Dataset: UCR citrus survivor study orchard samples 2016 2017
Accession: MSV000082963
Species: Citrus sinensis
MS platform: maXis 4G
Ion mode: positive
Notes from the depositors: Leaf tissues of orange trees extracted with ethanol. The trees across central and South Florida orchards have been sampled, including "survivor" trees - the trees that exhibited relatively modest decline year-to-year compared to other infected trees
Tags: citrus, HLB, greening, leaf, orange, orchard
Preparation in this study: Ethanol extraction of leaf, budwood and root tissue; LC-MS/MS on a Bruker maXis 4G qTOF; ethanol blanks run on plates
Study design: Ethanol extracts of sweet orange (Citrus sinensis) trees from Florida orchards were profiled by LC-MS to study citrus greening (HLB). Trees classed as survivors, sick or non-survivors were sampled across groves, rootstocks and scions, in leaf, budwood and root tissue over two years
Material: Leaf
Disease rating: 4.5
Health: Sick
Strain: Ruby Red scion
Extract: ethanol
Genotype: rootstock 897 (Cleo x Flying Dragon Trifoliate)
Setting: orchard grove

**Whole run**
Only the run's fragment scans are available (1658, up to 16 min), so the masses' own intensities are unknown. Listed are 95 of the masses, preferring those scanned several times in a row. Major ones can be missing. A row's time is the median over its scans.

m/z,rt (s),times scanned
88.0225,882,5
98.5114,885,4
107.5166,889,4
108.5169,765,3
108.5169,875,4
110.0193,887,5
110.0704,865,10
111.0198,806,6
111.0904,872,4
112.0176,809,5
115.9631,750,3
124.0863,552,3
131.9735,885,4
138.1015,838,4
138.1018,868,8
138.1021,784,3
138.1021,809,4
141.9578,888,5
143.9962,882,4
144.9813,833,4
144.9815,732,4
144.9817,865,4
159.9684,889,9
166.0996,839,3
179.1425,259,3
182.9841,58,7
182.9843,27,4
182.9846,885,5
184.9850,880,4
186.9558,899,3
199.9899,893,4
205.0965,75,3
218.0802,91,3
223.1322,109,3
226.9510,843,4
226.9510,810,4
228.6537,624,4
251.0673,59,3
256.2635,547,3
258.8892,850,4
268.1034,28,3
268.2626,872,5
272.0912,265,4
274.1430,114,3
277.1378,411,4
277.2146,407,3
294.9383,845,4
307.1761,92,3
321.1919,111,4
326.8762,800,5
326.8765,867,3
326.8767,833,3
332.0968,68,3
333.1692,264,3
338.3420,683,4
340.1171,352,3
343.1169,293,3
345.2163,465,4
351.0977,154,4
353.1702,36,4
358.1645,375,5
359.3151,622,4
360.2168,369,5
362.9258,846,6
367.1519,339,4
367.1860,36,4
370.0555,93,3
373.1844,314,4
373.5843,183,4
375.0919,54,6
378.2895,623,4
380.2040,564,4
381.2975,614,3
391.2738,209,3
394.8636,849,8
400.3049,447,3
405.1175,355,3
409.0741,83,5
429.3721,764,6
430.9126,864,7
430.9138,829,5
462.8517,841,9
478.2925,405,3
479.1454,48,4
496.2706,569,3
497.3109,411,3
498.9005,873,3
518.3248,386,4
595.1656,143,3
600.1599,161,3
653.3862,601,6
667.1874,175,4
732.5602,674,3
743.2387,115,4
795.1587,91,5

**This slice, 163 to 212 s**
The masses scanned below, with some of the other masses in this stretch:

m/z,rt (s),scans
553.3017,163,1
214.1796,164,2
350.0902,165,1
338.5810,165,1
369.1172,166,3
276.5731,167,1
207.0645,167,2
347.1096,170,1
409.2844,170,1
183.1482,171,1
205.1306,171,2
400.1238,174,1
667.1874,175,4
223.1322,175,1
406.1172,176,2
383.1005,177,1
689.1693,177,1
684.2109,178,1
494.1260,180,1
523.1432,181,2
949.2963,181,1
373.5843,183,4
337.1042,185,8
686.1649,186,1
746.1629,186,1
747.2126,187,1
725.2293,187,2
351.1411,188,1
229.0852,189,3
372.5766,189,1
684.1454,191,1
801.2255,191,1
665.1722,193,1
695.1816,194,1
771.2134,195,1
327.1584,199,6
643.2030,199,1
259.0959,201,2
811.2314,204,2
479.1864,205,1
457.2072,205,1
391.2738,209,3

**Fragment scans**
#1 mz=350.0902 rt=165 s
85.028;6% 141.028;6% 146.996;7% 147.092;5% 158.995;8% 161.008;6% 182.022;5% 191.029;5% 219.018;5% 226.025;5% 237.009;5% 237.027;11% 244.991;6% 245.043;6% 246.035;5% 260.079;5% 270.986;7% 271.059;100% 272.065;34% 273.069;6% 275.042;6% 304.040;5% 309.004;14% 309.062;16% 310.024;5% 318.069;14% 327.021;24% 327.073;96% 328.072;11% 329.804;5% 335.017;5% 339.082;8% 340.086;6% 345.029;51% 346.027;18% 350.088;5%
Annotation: Tentative composition C16H17ClN3O4+. Some main peaks are unassigned, so the spectrum may be mixed.

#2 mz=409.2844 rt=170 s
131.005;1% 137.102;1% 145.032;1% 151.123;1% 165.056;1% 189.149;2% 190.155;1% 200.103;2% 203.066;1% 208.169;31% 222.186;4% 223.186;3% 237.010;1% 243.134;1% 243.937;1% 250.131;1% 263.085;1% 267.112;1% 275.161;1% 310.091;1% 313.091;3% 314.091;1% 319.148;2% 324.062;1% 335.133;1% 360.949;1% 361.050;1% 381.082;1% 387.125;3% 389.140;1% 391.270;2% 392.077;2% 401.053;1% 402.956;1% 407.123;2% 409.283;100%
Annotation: Ion C26H37N2O2+, likely [M+H]+ of C26H36N2O2; structure open.
Ranked candidates for C26H36N2O2 [M+H]+:
  CC1=C(CC23CCCC4CC(C)CC(C(CO)C2)N43)CC2CCC(=O)c3ccc1n32, p=0.20
  CC1=C(CC23CCCC4CC(C)CC(CC(O)C2)N43)CC2CCC(=O)c3ccc1n32 (in silico), p=0.03
  CC1=C(CC23CCCC4CC(CO)CC(CCC2)N43)CC2CCC(=O)c3ccc1n32 (in silico), p=0.03
  other, p=0.74
Peak formulas, by exact mass:
  208.169 C13H22NO+
  222.186 C14H24NO+
  391.270 C26H35N2O+ (H2O lost)
  409.283 precursor

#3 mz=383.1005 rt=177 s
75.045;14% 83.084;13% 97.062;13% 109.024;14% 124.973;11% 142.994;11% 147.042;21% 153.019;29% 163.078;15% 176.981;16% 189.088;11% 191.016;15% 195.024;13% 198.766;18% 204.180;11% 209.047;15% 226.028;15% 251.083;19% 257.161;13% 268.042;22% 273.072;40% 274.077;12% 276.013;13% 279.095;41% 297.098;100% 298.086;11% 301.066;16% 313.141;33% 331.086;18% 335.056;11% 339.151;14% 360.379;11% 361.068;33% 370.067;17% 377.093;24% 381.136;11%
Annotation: Precursor loses C3H2O3 to 297.098. By mass alone: 75.045 C3H7O2+.

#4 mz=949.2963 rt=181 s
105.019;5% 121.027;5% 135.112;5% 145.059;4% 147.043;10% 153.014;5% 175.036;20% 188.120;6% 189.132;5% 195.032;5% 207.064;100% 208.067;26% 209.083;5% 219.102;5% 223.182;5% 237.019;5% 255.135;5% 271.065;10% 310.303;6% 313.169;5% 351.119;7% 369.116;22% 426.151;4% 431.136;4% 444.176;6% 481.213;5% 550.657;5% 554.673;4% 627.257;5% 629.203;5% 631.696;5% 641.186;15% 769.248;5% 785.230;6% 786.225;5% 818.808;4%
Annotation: Tentative composition C44H53O23+.
Peak formulas, by exact mass:
  105.019 C3H5O4+
  121.027 C7H5O2+
  147.043 C9H7O2+
  207.064 C11H11O4+
  219.102 C13H15O3+
  271.065 C8H15O10+
  351.119 C28H15+
  369.116 C17H21O9+
  627.257 C37H39O9+

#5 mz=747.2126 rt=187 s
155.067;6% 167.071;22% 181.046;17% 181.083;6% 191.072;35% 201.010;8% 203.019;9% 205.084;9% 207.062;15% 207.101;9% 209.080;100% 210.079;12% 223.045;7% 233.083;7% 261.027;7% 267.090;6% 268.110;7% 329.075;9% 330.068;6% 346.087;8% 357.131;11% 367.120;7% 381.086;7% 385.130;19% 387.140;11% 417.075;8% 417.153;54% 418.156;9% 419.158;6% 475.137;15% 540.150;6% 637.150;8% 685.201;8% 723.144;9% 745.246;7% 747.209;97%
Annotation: [M+Na]+ of C33H40O18; probably Melitidin, CC1OC(OC2C(Oc3cc(O)c4c(c3)OC(c3ccc(O)cc3)CC4=O)OC(COC(=O)CC(C)(O)CC(=O)O)C(O)C2O)C(O)C(O)C1O or a near isomer. Another ion of the same compound would help confirm this.
Peak formulas, by exact mass:
  155.067 C6H12NaO3+
  167.071 C9H11O3+
  181.046 C7H10NaO4+
  181.083 C8H14NaO3+
  191.072 C11H11O3+
  203.019 C7H7O7+
  207.062 C9H12NaO4+
  207.101 C12H15O3+
  209.080 C11H13O4+
  223.045 C7H11O8+
  475.137 C25H24NaO8+
  685.201 C30H37O18+ (C3H3Na lost)
  747.209 precursor

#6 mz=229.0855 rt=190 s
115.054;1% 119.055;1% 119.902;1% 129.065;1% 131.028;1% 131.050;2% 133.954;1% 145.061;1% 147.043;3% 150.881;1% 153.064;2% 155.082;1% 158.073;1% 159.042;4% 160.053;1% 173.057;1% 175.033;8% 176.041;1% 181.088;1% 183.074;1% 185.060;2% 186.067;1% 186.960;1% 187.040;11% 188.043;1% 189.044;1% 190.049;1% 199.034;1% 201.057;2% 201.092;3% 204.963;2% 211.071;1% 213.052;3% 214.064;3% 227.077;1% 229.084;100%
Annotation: Ion C14H13O3+, likely [M+H]+ of C14H12O3; structure open. Class: Coumarins and derivatives. This scan alone may not settle the call.
Ranked candidates for C14H12O3 [M+H]+:
  Seselin, CC1(C)C=Cc2c(ccc3ccc(=O)oc23)O1, p=0.08
  angenomalin, C=C(C)C1Cc2c(ccc3ccc(=O)oc23)O1, p=0.07
  other, p=0.85
Peak formulas, by exact mass:
  115.054 C9H7+
  131.050 C9H7O+ (C5H6O2 lost)
  147.043 C9H7O2+ (C5H6O lost)
  159.042 C10H7O2+ (C4H6O lost)
  185.060 C12H9O2+ (C2H4O lost)
  187.040 C11H7O3+ (C3H6 lost)
  201.092 C13H13O2+ (CO lost)

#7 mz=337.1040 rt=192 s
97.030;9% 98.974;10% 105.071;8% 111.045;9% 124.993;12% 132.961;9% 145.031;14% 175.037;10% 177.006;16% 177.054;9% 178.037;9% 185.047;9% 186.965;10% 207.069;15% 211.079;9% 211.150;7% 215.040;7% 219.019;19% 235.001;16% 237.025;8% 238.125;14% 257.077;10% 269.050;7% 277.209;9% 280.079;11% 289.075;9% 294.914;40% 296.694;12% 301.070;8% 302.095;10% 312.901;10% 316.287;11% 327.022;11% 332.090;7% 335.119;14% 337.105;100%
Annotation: Tentative composition C20H17O5+. This scan alone may not settle the call. Some main peaks are unassigned, so the spectrum may be mixed.

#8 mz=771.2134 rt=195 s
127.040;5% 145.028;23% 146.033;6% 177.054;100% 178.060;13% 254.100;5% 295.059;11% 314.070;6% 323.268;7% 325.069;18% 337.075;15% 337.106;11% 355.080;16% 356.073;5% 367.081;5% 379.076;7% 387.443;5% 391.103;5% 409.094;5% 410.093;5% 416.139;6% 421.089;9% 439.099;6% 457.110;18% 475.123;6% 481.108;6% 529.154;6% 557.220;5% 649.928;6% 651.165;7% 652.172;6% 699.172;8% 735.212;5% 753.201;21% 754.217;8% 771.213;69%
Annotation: The ion is C37H39O18+.
Peak formulas, by exact mass:
  127.040 C6H7O3+
  145.028 C9H5O2+
  177.054 C10H9O3+
  295.059 C17H11O5+
  325.069 C18H13O6+
  337.075 C12H17O11+
  337.106 C20H17O5+
  355.080 C19H15O7+
  367.081 C20H15O7+
  391.103 C19H19O9+
  439.099 C23H19O9+
  457.110 C23H21O10+
  475.123 C23H23O11+
  529.154 C23H29O14+
  651.165 C33H31O14+
  699.172 C37H31O14+
  753.201 C37H37O17+ (H2O lost)
  771.213 precursor

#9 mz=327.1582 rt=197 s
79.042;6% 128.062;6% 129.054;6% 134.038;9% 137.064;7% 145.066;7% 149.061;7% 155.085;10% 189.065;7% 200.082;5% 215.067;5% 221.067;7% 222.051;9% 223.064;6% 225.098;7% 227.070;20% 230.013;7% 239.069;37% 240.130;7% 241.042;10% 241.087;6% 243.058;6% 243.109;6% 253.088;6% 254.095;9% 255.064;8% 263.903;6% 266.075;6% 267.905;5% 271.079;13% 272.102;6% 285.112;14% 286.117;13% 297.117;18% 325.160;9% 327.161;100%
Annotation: The ion is C20H23O4+.

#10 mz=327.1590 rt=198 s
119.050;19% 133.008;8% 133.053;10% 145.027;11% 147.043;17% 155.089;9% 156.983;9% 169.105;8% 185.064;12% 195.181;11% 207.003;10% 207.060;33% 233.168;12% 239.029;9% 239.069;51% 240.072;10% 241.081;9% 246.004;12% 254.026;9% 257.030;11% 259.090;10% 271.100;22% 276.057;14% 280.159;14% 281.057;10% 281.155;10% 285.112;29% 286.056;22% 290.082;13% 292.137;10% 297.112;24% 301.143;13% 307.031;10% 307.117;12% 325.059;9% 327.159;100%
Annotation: Ion C20H23O4+, likely [M+H]+ of C20H22O4; structure open.

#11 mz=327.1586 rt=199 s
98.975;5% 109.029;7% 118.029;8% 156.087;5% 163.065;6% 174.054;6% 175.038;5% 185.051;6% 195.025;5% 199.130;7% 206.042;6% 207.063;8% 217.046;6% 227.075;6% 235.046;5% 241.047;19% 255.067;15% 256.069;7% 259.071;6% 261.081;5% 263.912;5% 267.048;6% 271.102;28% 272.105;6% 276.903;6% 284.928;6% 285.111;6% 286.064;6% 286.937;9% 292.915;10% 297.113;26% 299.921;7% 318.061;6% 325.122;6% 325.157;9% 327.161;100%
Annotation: Tentative composition C20H23O4+.

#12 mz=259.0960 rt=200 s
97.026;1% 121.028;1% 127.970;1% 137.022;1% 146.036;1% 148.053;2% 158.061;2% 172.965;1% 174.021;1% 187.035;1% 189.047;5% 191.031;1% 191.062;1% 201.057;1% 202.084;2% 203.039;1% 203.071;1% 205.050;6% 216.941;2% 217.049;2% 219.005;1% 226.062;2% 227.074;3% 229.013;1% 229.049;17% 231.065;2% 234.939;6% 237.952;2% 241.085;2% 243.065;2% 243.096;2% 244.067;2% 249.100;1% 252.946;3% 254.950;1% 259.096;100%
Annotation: Ion C15H15O4+, likely [M+H]+ of C15H14O4; structure open.
Peak formulas, by exact mass:
  121.028 C7H5O2+
  137.022 C7H5O3+
  203.071 C12H11O3+ (C3H4O lost)
  205.050 C11H9O4+ (C4H6 lost)
  217.049 C12H9O4+ (C3H6 lost)
  229.049 C13H9O4+ (C2H6 lost)
  231.065 C13H11O4+ (C2H4 lost)
  241.085 C15H13O3+ (H2O lost)
  243.065 C14H11O4+ (CH4 lost)
  259.096 precursor

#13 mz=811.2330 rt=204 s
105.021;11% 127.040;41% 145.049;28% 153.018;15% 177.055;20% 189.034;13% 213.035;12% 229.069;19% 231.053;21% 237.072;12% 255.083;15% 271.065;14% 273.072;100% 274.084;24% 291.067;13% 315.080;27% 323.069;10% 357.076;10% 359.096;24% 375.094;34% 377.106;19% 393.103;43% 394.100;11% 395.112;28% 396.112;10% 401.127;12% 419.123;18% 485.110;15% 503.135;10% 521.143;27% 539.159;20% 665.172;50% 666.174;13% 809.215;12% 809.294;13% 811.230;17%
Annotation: Ion C36H43O21+, likely [M+H]+ of C36H42O21; structure open.
Peak formulas, by exact mass:
  127.040 C6H7O3+
  145.049 C6H9O4+
  153.018 C7H5O4+
  177.055 C10H9O3+
  229.069 C10H13O6+
  271.065 C8H15O10+
  291.067 C18H11O4+
  357.076 C22H13O5+
  359.096 C15H19O10+
  375.094 C15H19O11+
  377.106 C15H21O11+
  393.103 C15H21O12+
  395.112 C22H19O7+
  401.127 C14H25O13+
  503.135 C21H27O14+
  521.143 C28H25O10+
  539.159 C21H31O16+
  665.172 C30H33O17+
  811.230 precursor

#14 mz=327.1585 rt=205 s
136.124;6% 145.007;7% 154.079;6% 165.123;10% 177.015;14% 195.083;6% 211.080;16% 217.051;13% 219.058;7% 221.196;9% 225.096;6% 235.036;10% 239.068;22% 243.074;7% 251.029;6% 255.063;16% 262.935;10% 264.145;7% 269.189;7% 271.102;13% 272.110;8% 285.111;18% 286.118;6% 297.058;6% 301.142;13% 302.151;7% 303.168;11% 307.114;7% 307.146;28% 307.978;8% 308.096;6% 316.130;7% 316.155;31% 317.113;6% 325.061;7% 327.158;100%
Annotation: Tentative composition C20H23O4+.

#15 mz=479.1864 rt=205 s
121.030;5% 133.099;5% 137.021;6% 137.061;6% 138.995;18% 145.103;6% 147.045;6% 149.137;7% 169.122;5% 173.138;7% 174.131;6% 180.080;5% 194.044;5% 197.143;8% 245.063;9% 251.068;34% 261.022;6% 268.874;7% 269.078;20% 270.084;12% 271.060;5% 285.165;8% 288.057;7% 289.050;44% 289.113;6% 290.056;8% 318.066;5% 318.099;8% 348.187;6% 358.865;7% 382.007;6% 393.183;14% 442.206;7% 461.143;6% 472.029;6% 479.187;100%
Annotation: Precursor loses C3H2O3 to 393.183. By mass alone: 173.138 C7H17N4O+.

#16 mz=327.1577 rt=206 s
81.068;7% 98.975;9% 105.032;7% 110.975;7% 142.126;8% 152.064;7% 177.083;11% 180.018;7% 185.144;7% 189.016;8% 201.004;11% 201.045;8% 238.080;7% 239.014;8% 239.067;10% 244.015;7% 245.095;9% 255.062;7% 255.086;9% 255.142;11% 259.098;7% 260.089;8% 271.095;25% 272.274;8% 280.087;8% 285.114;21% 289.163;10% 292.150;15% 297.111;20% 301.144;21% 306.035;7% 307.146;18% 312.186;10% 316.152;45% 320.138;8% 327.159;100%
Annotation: Tentative composition C20H23O4+. This scan alone may not settle the call.

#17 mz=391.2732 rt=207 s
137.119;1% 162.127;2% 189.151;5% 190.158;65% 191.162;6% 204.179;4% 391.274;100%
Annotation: Tentative composition C26H35N2O+. This scan alone may not settle the call.
Peak formulas, by exact mass:
  190.158 C13H20N+
  391.274 precursor

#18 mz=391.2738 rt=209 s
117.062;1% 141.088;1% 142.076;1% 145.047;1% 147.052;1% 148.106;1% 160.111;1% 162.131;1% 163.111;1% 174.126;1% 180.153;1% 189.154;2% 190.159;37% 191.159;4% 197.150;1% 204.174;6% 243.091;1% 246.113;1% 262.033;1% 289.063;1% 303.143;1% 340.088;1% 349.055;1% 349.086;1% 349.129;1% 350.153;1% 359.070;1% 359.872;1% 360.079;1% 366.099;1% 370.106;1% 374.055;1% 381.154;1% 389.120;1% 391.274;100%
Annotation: Tentative composition C26H35N2O+.
Peak formulas, by exact mass:
  190.159 C13H20N+
  204.174 C14H22N+
  391.274 precursor

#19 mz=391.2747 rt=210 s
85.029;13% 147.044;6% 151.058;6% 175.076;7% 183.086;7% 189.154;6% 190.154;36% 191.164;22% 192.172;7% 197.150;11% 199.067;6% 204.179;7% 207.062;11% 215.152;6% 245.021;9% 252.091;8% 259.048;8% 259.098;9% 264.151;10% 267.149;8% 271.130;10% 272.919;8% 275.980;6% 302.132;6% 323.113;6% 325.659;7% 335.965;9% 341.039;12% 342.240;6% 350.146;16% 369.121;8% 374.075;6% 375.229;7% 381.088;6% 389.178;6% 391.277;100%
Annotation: Tentative composition C26H35N2O+. This scan alone may not settle the call. Some main peaks are unassigned, so the spectrum may be mixed.

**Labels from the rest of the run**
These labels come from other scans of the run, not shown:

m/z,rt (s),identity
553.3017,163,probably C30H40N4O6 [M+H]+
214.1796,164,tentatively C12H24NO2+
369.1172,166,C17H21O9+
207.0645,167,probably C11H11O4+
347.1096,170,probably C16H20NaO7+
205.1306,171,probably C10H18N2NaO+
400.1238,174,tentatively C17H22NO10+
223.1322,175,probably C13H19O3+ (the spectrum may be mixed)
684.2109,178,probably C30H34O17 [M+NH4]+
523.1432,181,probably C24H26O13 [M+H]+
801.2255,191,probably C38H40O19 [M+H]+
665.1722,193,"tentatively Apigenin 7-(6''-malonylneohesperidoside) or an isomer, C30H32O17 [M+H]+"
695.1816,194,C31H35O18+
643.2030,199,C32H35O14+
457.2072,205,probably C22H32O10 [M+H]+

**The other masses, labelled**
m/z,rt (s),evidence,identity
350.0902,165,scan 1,tentatively C16H17ClN3O4+ (the spectrum may be mixed)
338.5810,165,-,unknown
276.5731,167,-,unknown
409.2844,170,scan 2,probably C26H36N2O2 [M+H]+
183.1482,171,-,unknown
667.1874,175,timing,probably [M+H]+ of the molecule that gives 684.2109 (C30H34O17)
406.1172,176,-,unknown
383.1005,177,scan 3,unknown
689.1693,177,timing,probably [M+Na]+ of the molecule that gives 684.2109 (C30H34O17)
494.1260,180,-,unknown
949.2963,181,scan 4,tentatively C44H53O23+
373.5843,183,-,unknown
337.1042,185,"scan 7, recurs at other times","tentatively C20H17O5+ (the spectrum may be mixed) (perhaps background, or a peak's tail)"
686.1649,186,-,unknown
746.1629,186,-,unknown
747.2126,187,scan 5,"likely Melitidin or an isomer, C33H40O18 [M+Na]+"
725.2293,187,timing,probably [M+H]+ of the molecule that gives 747.2126 (likely Melitidin or an isomer)
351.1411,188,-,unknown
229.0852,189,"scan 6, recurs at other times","probably C14H12O3 [M+H]+ (perhaps background, or a peak's tail)"
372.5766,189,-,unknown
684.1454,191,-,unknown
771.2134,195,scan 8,C37H39O18+
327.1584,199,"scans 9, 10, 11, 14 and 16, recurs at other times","probably C20H22O4 [M+H]+ (perhaps background, or a peak's tail)"
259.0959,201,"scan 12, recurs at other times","probably C15H14O4 [M+H]+ (perhaps background, or a peak's tail)"
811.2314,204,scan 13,probably C36H42O21 [M+H]+
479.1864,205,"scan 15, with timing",probably [M+Na]+ of the molecule that gives 457.2072 (C22H32O10)
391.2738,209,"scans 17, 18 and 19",tentatively C26H35N2O+

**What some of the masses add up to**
- At 178 s, 3 masses probably come from one molecule, C30H34O17: 684.2109 [M+NH4]+, 667.1874 [M+H]+ and 689.1693 [M+Na]+.
- At 187 s, 2 masses probably come from one molecule, likely Melitidin or an isomer (C33H40O18): 747.2126 [M+Na]+ and 725.2293 [M+H]+.
- At 205 s, 2 masses probably come from one molecule, C22H32O10: 457.2072 [M+H]+ and 479.1864 [M+Na]+.